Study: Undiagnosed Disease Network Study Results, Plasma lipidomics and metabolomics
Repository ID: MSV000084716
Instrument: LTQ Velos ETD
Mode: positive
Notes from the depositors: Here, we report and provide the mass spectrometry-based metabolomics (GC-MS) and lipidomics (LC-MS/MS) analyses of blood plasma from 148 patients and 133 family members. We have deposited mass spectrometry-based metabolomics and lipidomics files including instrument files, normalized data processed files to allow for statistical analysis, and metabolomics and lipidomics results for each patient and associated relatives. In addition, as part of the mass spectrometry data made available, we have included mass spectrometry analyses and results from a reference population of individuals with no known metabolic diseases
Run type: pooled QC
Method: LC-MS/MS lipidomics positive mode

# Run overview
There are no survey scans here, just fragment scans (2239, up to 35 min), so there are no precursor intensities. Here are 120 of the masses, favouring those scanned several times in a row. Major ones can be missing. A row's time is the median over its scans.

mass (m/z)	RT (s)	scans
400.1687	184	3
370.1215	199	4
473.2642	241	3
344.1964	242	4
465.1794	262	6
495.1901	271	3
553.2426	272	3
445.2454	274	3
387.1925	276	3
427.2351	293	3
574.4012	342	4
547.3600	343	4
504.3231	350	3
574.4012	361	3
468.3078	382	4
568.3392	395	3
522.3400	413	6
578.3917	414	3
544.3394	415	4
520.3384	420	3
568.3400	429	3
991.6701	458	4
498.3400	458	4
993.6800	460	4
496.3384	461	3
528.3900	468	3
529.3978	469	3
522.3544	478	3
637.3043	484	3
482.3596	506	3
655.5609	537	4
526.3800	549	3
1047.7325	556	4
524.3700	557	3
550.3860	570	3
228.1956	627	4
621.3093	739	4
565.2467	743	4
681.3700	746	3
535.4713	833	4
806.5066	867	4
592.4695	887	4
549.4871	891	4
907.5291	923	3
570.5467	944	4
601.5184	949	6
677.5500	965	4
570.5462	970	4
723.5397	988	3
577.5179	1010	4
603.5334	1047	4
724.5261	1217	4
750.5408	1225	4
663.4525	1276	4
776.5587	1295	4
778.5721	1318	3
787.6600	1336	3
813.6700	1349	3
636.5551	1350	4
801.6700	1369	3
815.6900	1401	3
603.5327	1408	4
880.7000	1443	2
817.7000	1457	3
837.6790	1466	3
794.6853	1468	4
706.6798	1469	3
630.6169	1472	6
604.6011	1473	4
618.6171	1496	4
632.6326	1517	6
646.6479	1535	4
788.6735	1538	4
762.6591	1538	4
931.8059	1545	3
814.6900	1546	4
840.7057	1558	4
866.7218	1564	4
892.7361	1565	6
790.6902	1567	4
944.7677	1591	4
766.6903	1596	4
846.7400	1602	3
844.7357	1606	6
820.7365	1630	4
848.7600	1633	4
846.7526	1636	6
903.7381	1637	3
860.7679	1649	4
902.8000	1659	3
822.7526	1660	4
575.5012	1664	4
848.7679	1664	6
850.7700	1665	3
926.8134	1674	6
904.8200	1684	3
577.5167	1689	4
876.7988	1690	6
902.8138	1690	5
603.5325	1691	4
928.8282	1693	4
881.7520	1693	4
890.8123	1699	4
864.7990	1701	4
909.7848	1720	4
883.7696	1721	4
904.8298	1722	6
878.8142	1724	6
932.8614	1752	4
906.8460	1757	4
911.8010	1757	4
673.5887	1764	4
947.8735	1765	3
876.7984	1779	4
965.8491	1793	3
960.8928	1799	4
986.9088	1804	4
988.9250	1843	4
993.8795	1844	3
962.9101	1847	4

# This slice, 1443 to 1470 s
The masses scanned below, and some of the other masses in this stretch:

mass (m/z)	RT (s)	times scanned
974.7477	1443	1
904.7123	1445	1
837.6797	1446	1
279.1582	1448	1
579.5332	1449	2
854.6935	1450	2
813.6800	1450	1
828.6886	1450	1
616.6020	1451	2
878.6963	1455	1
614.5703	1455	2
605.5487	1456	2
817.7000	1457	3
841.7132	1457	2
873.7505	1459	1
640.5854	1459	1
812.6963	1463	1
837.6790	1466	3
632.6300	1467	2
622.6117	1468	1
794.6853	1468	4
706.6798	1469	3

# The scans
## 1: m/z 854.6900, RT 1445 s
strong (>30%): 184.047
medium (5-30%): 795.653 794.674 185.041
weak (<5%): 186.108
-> Best ion formula, uncertain: C50H95NO7P+. The selected precursor is its M+2 isotope peak.

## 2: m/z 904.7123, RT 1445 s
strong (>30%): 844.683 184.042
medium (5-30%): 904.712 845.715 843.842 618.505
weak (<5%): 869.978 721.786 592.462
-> Best ion formula, uncertain: C54H99NO7P+. This scan alone may not settle the call.

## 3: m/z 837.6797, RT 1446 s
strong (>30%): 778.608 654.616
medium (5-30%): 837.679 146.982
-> Likely the lipid SM 42:1;O2 (C47H95N2O6P, [M+Na]+). Estimated probability 0.83.
Fragment ions: m/z 146.982 C2H5NaO4P+; m/z 778.608 C44H86NNaO6P+ (C3H9N lost); m/z 837.679 precursor

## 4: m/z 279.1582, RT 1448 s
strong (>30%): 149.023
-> C16H23O4+; most likely C16H22O4 as [M+H]+. No structure assigned. Estimated probability 0.77. Likely class: Benzene and substituted derivatives.
Structure candidates for C16H22O4 [M+H]+, most likely first: 27% Dibutyl phthalate, CCCCOC(=O)c1ccccc1C(=O)OCCCC; 7% Diisobutyl phthalate, CC(C)COC(=O)c1ccccc1C(=O)OCC(C)C; 7% Octyl hydrogen phthalate, CCCCCCCCOC(=O)c1ccccc1C(=O)O; 59% not listed
Fragment ions: m/z 149.023 C8H5O3+

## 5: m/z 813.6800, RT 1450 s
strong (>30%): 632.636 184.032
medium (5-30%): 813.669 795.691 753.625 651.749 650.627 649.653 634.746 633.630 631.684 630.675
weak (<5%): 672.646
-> Best ion formula, uncertain: C47H94N2O6P+. This scan alone may not settle the call.

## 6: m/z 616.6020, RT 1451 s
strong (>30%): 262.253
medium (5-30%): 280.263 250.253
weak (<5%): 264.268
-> The ion is C41H78NO2+. Estimated probability 0.99. Likely class: Fatty Acyls.
Fragment ions: m/z 250.253 C17H32N+; m/z 262.253 C18H32N+; m/z 264.268 C18H34N+; m/z 280.263 C18H34NO+

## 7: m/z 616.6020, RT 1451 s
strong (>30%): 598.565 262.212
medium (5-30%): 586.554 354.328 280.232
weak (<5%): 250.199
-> The ion is C41H78NO2+. This scan alone may not settle the call.

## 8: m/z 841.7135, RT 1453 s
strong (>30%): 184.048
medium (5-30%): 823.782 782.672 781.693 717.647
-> Best ion formula, uncertain: C49H98N2O6P+. This scan alone may not settle the call.

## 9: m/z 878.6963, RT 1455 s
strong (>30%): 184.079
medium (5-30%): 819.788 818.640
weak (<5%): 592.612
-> Best ion formula, uncertain: C52H97NO7P+. This scan alone may not settle the call. Much of the strong signal is not assigned to this ion.

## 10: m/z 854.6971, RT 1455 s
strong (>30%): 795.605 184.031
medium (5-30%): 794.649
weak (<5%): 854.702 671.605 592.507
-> Best ion formula, uncertain: C50H97NO7P+. This scan alone may not settle the call. Estimated probability 0.69.

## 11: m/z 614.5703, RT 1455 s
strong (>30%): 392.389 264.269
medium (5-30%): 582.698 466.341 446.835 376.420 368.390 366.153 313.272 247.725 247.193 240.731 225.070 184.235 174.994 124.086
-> Best ion formula, uncertain: C37H76NO5+. This scan alone may not settle the call. Estimated probability 0.78.
Fragment ions: m/z 264.269 C18H34N+; m/z 313.272 C19H37O3+; m/z 368.390 C24H50NO+

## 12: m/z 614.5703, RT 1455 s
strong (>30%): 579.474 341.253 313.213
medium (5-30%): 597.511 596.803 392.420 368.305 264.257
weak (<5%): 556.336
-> Best ion formula, uncertain: C37H76NO5+. This scan alone may not settle the call.

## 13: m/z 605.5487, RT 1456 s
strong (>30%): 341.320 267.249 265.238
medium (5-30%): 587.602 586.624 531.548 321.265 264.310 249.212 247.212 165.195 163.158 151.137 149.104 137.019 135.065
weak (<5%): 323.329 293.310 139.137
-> Best ion formula, uncertain: C39H73O4+. This scan alone may not settle the call.

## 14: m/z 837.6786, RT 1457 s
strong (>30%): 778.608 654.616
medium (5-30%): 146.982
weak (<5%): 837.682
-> Likely the lipid SM 42:1;O2 (C47H95N2O6P, [M+Na]+). Estimated probability 0.83.
Fragment ions: m/z 146.982 C2H5NaO4P+; m/z 778.608 C44H86NNaO6P+ (C3H9N lost); m/z 837.682 precursor

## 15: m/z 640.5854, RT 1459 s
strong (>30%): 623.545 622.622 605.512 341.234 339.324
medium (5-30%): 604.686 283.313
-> Best ion formula, uncertain: C39H78NO5+.

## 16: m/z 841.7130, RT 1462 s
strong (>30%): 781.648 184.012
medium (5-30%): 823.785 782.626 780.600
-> Best ion formula, uncertain: C49H98N2O6P+. This scan alone may not settle the call. Estimated probability 0.70.
Fragment ions: m/z 781.648 C47H90O6P+ (C2H8N2 lost)

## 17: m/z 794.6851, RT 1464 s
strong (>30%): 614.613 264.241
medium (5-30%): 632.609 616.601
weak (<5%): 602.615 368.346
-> Best ion formula, uncertain: C48H92NO7+. This scan alone may not settle the call.

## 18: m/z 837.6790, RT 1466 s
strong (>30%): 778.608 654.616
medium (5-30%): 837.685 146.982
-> Likely the lipid SM 42:1;O2 (C47H95N2O6P, [M+Na]+). Estimated probability 0.83.
Fragment ions: m/z 146.982 C2H5NaO4P+; m/z 778.608 C44H86NNaO6P+ (C3H9N lost); m/z 837.685 precursor

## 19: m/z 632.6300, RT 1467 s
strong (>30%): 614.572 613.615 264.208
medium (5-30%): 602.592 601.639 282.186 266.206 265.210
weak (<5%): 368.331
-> The ion is C42H82NO2+. This scan alone may not settle the call. Much of the strong signal is not assigned to this ion.

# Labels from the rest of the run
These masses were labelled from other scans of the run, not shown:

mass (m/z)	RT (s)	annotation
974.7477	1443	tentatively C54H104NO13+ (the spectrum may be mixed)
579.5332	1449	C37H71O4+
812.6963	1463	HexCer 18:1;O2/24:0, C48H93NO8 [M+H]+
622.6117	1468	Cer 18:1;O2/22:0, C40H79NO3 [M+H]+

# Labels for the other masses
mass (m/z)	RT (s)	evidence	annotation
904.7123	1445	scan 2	tentatively C54H99NO7P+
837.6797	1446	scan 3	likely SM 42:1;O2, C47H95N2O6P [M+Na]+
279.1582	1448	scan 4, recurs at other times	probably C16H22O4 [M+H]+ (perhaps background, or a peak's tail)
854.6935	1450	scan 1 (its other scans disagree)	perhaps an isotope peak of C50H95NO7P+
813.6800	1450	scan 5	tentatively C47H94N2O6P+
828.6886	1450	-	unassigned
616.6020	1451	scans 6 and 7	C41H78NO2+
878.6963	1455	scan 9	tentatively C52H97NO7P+ (the spectrum may be mixed)
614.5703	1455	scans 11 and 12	tentatively C37H76NO5+
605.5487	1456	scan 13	tentatively C39H73O4+
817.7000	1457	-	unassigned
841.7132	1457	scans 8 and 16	tentatively C49H98N2O6P+
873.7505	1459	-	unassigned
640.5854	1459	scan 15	tentatively C39H78NO5+
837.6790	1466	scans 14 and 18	likely SM 42:1;O2, C47H95N2O6P [M+Na]+
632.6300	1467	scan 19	probably C42H82NO2+ (the spectrum may be mixed)
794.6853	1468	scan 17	tentatively C48H92NO7+
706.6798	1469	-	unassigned